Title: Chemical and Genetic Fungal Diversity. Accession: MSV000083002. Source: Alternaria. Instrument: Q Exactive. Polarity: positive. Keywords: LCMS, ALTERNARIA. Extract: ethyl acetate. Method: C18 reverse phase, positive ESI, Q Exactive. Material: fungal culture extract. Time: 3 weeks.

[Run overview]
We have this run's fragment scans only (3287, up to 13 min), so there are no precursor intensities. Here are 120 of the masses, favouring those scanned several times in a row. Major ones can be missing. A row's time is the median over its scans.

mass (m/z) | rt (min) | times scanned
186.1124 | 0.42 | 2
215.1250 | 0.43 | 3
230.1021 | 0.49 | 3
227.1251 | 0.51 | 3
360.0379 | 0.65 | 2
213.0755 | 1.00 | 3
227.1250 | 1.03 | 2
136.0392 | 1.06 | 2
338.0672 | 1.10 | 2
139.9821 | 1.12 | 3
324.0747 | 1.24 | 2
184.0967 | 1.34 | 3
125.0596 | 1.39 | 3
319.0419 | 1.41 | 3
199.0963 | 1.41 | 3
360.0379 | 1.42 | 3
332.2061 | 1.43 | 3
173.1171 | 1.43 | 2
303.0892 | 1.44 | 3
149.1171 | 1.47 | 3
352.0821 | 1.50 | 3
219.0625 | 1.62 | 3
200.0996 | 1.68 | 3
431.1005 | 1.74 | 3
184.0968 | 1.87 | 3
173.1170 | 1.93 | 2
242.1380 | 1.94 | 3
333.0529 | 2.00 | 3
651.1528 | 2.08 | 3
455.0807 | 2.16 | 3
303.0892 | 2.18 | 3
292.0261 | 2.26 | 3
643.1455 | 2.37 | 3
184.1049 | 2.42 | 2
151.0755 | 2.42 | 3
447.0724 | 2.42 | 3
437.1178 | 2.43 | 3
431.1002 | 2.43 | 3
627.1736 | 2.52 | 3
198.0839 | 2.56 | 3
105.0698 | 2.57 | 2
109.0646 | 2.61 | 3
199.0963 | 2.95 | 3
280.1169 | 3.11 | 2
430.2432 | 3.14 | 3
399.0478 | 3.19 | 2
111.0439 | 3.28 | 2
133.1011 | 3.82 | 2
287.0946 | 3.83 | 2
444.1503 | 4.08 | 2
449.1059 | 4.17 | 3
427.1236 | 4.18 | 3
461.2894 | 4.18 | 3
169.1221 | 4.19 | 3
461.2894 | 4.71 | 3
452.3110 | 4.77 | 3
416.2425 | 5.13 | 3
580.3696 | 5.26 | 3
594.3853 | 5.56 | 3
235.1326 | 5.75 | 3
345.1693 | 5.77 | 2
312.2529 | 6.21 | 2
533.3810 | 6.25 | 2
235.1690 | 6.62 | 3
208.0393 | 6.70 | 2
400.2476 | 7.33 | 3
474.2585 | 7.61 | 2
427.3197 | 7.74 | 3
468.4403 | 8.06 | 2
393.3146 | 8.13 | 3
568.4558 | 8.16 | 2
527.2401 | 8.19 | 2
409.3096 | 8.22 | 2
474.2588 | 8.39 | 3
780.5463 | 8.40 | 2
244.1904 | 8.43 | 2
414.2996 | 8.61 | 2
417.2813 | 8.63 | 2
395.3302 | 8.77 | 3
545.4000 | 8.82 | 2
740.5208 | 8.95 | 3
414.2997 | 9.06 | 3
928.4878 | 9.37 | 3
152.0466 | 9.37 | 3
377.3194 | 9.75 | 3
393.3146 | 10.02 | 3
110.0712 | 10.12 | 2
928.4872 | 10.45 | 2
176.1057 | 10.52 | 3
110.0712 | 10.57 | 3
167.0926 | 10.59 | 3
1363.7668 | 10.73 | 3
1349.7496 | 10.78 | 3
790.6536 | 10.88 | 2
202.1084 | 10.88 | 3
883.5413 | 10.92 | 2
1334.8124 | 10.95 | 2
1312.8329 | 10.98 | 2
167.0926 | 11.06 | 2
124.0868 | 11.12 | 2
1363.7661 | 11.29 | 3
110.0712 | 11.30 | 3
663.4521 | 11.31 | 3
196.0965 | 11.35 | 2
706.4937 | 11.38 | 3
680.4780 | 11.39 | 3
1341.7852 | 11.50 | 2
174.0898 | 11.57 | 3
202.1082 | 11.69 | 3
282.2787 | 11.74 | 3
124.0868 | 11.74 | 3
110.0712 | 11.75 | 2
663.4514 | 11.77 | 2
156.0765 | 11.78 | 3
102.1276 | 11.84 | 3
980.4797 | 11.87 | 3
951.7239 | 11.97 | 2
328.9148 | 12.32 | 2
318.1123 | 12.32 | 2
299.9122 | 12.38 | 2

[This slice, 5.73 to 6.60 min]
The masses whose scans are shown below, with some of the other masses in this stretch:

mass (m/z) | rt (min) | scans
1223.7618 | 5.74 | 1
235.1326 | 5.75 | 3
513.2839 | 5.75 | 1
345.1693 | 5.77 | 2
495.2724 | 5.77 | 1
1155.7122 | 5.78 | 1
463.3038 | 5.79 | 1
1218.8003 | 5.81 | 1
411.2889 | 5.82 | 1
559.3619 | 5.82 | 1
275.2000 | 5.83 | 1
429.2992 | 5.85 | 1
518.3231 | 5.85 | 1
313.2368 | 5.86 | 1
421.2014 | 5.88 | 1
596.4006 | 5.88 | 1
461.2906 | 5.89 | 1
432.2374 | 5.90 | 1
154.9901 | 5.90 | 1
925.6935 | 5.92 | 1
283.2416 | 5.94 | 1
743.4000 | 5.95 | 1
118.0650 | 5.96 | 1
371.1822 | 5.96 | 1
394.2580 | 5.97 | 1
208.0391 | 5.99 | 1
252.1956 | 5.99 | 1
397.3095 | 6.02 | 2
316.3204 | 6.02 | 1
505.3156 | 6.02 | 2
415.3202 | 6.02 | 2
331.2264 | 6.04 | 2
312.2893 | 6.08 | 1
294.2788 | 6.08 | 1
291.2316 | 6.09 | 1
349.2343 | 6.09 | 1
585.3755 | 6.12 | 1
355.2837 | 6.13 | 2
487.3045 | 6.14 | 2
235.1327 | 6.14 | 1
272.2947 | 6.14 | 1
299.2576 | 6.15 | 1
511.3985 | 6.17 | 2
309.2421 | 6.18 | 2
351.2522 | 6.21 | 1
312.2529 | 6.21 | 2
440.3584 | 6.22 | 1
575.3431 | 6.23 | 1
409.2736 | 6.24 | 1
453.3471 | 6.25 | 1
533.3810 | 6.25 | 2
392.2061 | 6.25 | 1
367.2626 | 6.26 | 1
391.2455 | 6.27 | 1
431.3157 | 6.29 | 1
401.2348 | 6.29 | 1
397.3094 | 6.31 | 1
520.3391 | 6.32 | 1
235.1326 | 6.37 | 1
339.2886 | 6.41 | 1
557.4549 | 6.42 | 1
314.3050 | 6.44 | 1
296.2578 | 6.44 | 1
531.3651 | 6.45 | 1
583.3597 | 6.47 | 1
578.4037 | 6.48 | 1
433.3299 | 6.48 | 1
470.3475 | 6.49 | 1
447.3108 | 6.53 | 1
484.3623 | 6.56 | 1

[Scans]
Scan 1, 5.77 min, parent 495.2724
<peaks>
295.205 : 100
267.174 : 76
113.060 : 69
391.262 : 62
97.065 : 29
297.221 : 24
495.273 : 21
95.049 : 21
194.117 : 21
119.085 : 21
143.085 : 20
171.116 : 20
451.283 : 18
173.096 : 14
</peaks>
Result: Neutral losses: CO2 to 451.283. Ranked ion formulas (unconfirmed): C30H39O6+, score 0.75; C22H43N2O8S+, score 0.19. Under C30H39O6+: assigned ions: 451.283 C29H39O4+, 391.262 C27H35O2+, 297.221 C21H29O+, 295.205 C21H27O+, 267.174 C19H23O+, 173.096 C12H13O+, 171.116 C13H15+, 143.085 C11H11+, 119.085 C9H11+, 113.060 C6H9O2+, 97.065 C6H9O+, 95.049 C6H7O+. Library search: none.

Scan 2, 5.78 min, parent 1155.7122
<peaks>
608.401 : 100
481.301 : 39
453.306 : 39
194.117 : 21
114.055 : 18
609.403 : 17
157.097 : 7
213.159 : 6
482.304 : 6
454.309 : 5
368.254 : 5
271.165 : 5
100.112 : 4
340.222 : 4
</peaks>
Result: Small ions: 157.097 C7H13N2O2+, 114.055 C5H8NO2+. No formula scored well. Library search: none.

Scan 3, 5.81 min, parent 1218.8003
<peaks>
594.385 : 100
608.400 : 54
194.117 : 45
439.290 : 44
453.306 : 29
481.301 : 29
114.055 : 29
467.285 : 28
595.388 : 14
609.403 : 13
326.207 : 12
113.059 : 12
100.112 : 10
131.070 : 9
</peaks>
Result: Small ions: 131.070 C6H11O3+, 114.055 C5H8NO2+, 113.059 C6H9O2+, 100.112 C6H14N+. No formula scored well. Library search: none.

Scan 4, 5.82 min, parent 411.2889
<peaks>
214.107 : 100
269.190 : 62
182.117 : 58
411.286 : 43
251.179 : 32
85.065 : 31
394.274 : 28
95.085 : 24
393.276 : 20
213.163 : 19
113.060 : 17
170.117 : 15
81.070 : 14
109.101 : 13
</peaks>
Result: Ion formula C27H39O3+; adduct and structure open. (p = 0.98). Likely class: Steroids and steroid derivatives. A better scan would help confirm this.
Peaks:
81.070 = C6H9+
85.065 = C5H9O+
95.085 = C7H11+
109.101 = C8H13+
113.060 = C6H9O2+
213.163 = C16H21+
251.179 = C19H23+
269.190 = C19H25O+
411.286 = C27H39O3+ (precursor)

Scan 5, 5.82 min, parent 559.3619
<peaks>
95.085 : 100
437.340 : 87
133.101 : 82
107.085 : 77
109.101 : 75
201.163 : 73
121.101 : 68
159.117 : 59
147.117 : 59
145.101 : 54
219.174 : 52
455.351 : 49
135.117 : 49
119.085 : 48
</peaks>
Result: Best ion formula, uncertain: C33H51O7+. (p = 0.57).
Peaks:
95.085 = C7H11+
107.085 = C8H11+
109.101 = C8H13+
119.085 = C9H11+
121.101 = C9H13+
133.101 = C10H13+
135.117 = C10H15+
145.101 = C11H13+
147.117 = C11H15+
159.117 = C12H15+
201.163 = C15H21+
219.174 = C15H23O+
437.340 = C30H45O2+
455.351 = C30H47O3+

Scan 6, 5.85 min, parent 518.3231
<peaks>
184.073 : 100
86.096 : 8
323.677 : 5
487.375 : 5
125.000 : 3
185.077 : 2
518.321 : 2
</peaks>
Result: C26H49NO7P+; most likely C26H48NO7P as [M+H]+. No structure assigned. (p = 0.76). Likely class: Glycerophospholipids.
Peaks:
86.096 = C5H12N+
184.073 = C5H15NO4P+
518.321 = C26H49NO7P+ (precursor)

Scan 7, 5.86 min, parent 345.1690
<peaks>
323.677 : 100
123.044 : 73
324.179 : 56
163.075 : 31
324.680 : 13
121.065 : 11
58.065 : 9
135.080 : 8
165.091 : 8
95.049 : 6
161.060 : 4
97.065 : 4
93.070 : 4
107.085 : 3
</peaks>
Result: Ion formula C20H25O5+; adduct and structure open. Some main peaks are unassigned, so the spectrum may be mixed.

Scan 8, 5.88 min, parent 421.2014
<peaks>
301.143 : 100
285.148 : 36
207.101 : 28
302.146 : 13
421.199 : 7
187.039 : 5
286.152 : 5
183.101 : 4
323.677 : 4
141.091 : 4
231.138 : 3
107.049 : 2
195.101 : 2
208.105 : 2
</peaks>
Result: Best ion formula, uncertain: C26H29O5+. (p = 0.68).
Peaks:
183.101 = C10H15O3+
187.039 = C11H7O3+
207.101 = C12H15O3+
285.148 = C18H21O3+
301.143 = C18H21O4+
421.199 = C26H29O5+ (precursor)

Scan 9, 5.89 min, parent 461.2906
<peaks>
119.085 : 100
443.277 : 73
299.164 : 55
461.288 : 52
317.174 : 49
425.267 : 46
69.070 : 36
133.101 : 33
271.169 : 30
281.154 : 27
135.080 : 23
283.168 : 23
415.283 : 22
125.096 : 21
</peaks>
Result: Best ion formula, uncertain: C27H41O6+. A better scan would help confirm this. (p = 0.76).
Peaks:
69.070 = C5H9+
119.085 = C9H11+
125.096 = C8H13O+
133.101 = C10H13+
135.080 = C9H11O+
271.169 = C18H23O2+
283.168 = C19H23O2+
299.164 = C19H23O3+
317.174 = C19H25O4+
415.283 = C26H39O4+
425.267 = C27H37O4+
443.277 = C27H39O5+
461.288 = C27H41O6+ (precursor)

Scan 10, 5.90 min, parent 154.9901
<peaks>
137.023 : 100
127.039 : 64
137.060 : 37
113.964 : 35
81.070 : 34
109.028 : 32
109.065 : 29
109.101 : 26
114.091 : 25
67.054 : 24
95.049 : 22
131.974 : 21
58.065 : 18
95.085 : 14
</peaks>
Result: Probably not a sample metabolite as such: iron adduct ion, FeC4H7N2O+. A better scan would help confirm this. (p = 0.91)

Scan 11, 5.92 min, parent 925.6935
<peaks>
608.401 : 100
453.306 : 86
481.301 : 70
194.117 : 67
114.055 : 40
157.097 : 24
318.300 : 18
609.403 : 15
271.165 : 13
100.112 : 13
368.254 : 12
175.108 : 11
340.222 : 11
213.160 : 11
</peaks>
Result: Small ions: 157.097 C7H13N2O2+, 114.055 C5H8NO2+, 100.112 C6H14N+. No formula scored well. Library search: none.

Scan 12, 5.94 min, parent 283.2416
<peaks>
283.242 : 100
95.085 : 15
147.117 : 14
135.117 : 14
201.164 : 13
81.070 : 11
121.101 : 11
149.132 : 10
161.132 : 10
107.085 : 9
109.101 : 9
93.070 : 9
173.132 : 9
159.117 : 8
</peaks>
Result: Small ions: 173.132 C13H17+, 161.132 C12H17+, 159.117 C12H15+, 149.132 C11H17+, 147.117 C11H15+, 135.117 C10H15+, 121.101 C9H13+, 109.101 C8H13+, 107.085 C8H11+, 95.085 C7H11+, 93.070 C7H9+, 81.070 C6H9+. No formula scored well. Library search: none.

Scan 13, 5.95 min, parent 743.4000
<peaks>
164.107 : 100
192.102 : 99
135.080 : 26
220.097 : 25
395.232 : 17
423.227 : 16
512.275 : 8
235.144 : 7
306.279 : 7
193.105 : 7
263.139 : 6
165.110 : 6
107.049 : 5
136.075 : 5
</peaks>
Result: Best ion formula, uncertain: C42H55N4O8+. (p = 0.78).
Peaks:
107.049 = C7H7O+
135.080 = C9H11O+
136.075 = C8H10NO+
164.107 = C10H14NO+
192.102 = C11H14NO2+
220.097 = C12H14NO3+
235.144 = C13H19N2O2+
263.139 = C14H19N2O3+
306.279 = C20H36NO+
395.232 = C24H31N2O3+
423.227 = C25H31N2O4+
512.275 = C28H38N3O6+

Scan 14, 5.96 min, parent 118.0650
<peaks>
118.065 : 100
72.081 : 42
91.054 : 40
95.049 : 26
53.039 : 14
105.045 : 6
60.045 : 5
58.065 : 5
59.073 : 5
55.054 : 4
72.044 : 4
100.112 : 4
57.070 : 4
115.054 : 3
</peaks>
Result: Best ion formula, uncertain: C8H8N+.

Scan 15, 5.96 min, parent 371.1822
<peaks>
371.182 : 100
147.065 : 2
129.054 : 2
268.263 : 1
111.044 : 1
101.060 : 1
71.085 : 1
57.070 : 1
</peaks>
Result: C20H28NaO5+; most likely C20H28O5 as [M+Na]+. No structure assigned. A better scan would help confirm this. (p = 0.84).
Peaks:
57.070 = C4H9+
71.085 = C5H11+
101.060 = C5H9O2+
111.044 = C6H7O2+
129.054 = C6H9O3+
147.065 = C6H11O4+
371.182 = C20H28NaO5+ (precursor)

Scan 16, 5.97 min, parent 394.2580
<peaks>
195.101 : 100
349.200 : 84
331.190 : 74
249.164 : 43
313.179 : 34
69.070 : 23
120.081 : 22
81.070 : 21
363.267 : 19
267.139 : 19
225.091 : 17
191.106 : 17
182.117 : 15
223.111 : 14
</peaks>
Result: Best ion formula, uncertain: C22H36NO5+. (p = 0.84).
Peaks:
69.070 = C5H9+
81.070 = C6H9+
182.117 = C10H16NO2+
191.106 = C12H15O2+
195.101 = C11H15O3+
249.164 = C19H21+
313.179 = C20H25O3+
331.190 = C20H27O4+
349.200 = C20H29O5+

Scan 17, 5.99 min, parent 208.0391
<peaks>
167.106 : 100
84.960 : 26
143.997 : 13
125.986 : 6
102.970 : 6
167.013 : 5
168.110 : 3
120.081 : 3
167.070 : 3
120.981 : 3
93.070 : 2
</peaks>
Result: Probably not a sample metabolite as such: calcium adduct ion, CaC7H10N3O2+. (p = 0.53)

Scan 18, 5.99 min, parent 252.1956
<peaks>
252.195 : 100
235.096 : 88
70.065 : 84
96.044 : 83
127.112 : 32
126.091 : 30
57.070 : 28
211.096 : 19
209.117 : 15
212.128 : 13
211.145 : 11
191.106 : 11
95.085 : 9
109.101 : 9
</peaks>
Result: Ion formula C15H26NO2+; adduct and structure open. A better scan would help confirm this. (p = 0.98).
Peaks:
57.070 = C4H9+
70.065 = C4H8N+
95.085 = C7H11+
96.044 = C5H6NO+
109.101 = C8H13+
126.091 = C7H12NO+
127.112 = C8H15O+
252.195 = C15H26NO2+ (precursor)

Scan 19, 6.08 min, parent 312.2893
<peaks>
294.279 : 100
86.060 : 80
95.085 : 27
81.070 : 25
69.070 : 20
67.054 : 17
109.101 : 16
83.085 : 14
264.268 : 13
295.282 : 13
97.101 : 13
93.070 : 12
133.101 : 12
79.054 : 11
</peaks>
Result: A weak lead: SPB 19:2;O2, C19H37NO2, [M+H]+. (p = 0.88).
Peaks:
67.054 = C5H7+
69.070 = C5H9+
79.054 = C6H7+
81.070 = C6H9+
83.085 = C6H11+
86.060 = C4H8NO+
93.070 = C7H9+
95.085 = C7H11+
97.101 = C7H13+
109.101 = C8H13+
133.101 = C10H13+
264.268 = C18H34N+
294.279 = C19H36NO+

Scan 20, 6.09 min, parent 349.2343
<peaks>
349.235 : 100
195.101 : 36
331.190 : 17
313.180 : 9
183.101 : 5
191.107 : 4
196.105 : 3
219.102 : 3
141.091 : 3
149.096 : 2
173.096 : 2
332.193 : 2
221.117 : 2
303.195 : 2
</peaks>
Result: Best ion formula, uncertain: C19H34NaO4+. (p = 0.56).
Peaks:
141.091 = C8H13O2+
149.096 = C10H13O+
173.096 = C12H13O+
183.101 = C10H15O3+
191.107 = C12H15O2+
195.101 = C11H15O3+
349.235 = C19H34NaO4+ (precursor)

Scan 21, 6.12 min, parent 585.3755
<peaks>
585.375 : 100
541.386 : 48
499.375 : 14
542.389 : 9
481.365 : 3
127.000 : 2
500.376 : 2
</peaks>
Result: C33H54NaO7+; most likely C33H54O7 as [M+Na]+. No structure assigned. (p = 0.97).
Peaks:
127.000 = C3H4NaO4+
481.365 = C30H50NaO3+
499.375 = C30H52NaO4+
541.386 = C32H54NaO5+
585.375 = C33H54NaO7+ (precursor)

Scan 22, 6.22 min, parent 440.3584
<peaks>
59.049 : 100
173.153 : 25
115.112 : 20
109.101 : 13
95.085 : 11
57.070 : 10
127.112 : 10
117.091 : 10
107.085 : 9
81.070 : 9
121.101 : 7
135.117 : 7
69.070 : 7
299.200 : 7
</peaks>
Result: C22H50NO7+; most likely C22H46O7 as [M+NH4]+. No structure assigned. (p = 0.88). Likely class: Organooxygen compounds. A better scan would help confirm this.
Peaks:
57.070 = C4H9+
59.049 = C3H7O+
69.070 = C5H9+
81.070 = C6H9+
95.085 = C7H11+
107.085 = C8H11+
109.101 = C8H13+
115.112 = C7H15O+
117.091 = C6H13O2+
121.101 = C9H13+
127.112 = C8H15O+
135.117 = C10H15+
173.153 = C10H21O2+
Structure candidates for C22H46O7 [M+NH4]+, most likely first:
CCCCOCC(C)OCC(C)OCC(C)OCC(C)OCC(C)OCC(C)O, p=0.24
CCCCOC(C)COC(C)COC(C)COC(C)COC(C)COC(C)CO, p=0.14
CC(C)COC(C)COC(C)COC(C)COC(C)COC(C)COC(C)CO, p=0.03
other, p=0.59

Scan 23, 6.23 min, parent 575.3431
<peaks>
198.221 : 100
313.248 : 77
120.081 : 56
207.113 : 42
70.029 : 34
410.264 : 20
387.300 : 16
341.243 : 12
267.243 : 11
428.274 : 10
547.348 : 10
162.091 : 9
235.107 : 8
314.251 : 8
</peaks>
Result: C30H47N4O7+; most likely C30H46N4O7 as [M+H]+. No structure assigned. (p = 0.98). Likely class: Carboxylic acids and derivatives.
Peaks:
70.029 = C3H4NO+
120.081 = C8H10N+
162.091 = C10H12NO+
198.221 = C13H28N+
207.113 = C11H15N2O2+
235.107 = C12H15N2O3+
267.243 = C16H31N2O+
313.248 = C17H33N2O3+
341.243 = C18H33N2O4+
387.300 = C24H39N2O2+
410.264 = C21H36N3O5+
428.274 = C21H38N3O6+
547.348 = C29H47N4O6+

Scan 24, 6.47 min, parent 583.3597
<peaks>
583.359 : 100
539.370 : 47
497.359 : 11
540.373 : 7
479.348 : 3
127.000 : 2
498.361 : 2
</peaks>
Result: C33H52NaO7+; most likely C33H52O7 as [M+Na]+. No structure assigned. (p = 0.93).
Peaks:
127.000 = C3H4NaO4+
479.348 = C30H48NaO3+
497.359 = C30H50NaO4+
539.370 = C32H52NaO5+
583.359 = C33H52NaO7+ (precursor)

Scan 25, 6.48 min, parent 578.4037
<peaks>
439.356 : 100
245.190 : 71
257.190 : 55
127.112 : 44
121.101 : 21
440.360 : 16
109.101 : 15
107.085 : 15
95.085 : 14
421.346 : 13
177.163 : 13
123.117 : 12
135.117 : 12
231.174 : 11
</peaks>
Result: Elutes with scan 24, and the two masses fit one molecule, C33H52O7, as [M+Na]+ there and [M+NH4]+ here. That would make the ion C33H56NO7+.
Peaks:
95.085 = C7H11+
107.085 = C8H11+
109.101 = C8H13+
121.101 = C9H13+
123.117 = C9H15+
127.112 = C8H15O+
135.117 = C10H15+
177.163 = C13H21+
231.174 = C16H23O+
245.190 = C17H25O+
257.190 = C18H25O+
421.346 = C30H45O+
439.356 = C30H47O2+

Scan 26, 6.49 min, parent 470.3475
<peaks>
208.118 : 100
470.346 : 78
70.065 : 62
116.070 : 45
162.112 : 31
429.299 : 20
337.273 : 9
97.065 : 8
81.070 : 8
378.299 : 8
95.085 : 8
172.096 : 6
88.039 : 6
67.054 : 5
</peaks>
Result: Ion formula C26H48NO6+; adduct and structure open. (p = 0.95).
Peaks:
67.054 = C5H7+
70.065 = C4H8N+
81.070 = C6H9+
88.039 = C3H6NO2+
95.085 = C7H11+
97.065 = C6H9O+
116.070 = C5H10NO2+
162.112 = C7H16NO3+
172.096 = C8H14NO3+
208.118 = C8H18NO5+
337.273 = C21H37O3+
378.299 = C23H40NO3+
470.346 = C26H48NO6+ (precursor)

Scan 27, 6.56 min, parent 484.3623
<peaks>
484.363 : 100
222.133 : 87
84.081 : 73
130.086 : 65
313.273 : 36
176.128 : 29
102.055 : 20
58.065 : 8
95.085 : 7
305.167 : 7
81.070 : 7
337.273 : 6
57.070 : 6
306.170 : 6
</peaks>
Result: C27H50NO6+; most likely C27H49NO6 as [M+H]+. No structure assigned. (p = 0.88).
Peaks:
57.070 = C4H9+
58.065 = C3H8N+
81.070 = C6H9+
84.081 = C5H10N+
95.085 = C7H11+
102.055 = C4H8NO2+
130.086 = C6H12NO2+
176.128 = C8H18NO3+
222.133 = C9H20NO5+
313.273 = C19H37O3+
337.273 = C21H37O3+
484.363 = C27H50NO6+ (precursor)

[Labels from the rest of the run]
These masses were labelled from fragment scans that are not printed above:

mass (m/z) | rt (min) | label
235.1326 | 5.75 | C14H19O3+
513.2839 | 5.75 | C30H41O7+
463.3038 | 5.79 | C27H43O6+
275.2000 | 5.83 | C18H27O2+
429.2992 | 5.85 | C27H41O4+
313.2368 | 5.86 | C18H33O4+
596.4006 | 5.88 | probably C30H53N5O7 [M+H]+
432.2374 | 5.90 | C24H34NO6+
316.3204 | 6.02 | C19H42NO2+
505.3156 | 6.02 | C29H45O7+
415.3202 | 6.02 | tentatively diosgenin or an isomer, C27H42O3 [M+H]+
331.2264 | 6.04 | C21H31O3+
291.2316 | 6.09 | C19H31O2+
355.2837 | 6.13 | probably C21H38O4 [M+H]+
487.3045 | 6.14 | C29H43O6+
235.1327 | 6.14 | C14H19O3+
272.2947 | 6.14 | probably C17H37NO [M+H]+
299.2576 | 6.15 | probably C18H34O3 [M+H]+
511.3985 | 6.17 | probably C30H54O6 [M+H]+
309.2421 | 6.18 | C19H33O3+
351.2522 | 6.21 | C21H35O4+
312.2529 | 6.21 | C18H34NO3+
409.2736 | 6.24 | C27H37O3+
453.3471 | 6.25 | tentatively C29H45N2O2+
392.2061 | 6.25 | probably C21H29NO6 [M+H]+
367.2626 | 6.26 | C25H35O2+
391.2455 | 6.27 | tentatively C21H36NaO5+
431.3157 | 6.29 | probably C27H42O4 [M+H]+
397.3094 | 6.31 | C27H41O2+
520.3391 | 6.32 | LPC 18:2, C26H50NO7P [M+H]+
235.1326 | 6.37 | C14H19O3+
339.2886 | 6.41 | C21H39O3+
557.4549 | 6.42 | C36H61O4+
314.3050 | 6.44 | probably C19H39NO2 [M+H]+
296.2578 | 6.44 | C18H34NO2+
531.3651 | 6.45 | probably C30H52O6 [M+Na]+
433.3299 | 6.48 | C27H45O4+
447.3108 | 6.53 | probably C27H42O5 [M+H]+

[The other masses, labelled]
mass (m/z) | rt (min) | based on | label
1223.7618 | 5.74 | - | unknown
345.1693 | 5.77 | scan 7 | probably C20H25O5+ (the spectrum may be mixed)
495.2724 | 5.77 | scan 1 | unknown
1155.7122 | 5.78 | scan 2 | unknown
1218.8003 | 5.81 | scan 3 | unknown
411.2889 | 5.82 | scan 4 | probably C27H39O3+
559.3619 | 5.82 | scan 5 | tentatively C33H51O7+
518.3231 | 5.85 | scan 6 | probably C26H48NO7P [M+H]+
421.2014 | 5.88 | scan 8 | tentatively C26H29O5+
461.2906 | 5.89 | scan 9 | tentatively C27H41O6+
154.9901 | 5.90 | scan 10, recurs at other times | probably an iron adduct ion (perhaps background, or a peak's tail)
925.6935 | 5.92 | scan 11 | unknown
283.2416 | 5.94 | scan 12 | unknown
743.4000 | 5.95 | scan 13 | tentatively C42H55N4O8+
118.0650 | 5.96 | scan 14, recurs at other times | tentatively C8H8N+ (perhaps background, or a peak's tail)
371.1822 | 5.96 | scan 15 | probably C20H28O5 [M+Na]+
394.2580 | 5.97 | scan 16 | tentatively C22H36NO5+
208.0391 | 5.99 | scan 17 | probably a calcium adduct ion
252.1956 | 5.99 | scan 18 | probably C15H26NO2+
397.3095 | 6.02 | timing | probably [M+H-H2O]+ of the molecule that gives 415.3202 (tentatively diosgenin or an isomer)
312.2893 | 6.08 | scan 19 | tentatively SPB 19:2;O2, C19H37NO2 [M+H]+
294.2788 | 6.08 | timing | probably [M+H-H2O]+ of the molecule that gives 312.2893 (tentatively SPB 19:2;O2)
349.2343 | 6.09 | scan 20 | tentatively C19H34NaO4+
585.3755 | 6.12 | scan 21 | probably C33H54O7 [M+Na]+
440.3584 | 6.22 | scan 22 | probably C22H46O7 [M+NH4]+
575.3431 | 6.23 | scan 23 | probably C30H46N4O7 [M+H]+
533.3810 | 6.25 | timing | probably [M+Na]+ of the molecule that gives 511.3985 (C30H54O6)
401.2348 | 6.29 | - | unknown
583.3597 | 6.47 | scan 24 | probably C33H52O7 [M+Na]+
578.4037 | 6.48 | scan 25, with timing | probably [M+NH4]+ of the molecule that gives 583.3597 (C33H52O7)
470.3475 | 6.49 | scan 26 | C26H48NO6+
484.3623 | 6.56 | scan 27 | probably C27H49NO6 [M+H]+

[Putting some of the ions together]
- At 6.02 min, 2 masses probably come from one molecule, tentatively diosgenin or an isomer (C27H42O3): 415.3202 [M+H]+ and 397.3095 [M+H-H2O]+.
- At 6.08 min, 2 masses probably come from one molecule, tentatively SPB 19:2;O2 (C19H37NO2): 312.2893 [M+H]+ and 294.2788 [M+H-H2O]+.
- At 6.17 min, 2 masses probably come from one molecule, C30H54O6: 511.3985 [M+H]+ and 533.3810 [M+Na]+.
- At 6.47 min, 2 masses probably come from one molecule, C33H52O7: 583.3597 [M+Na]+ and 578.4037 [M+NH4]+.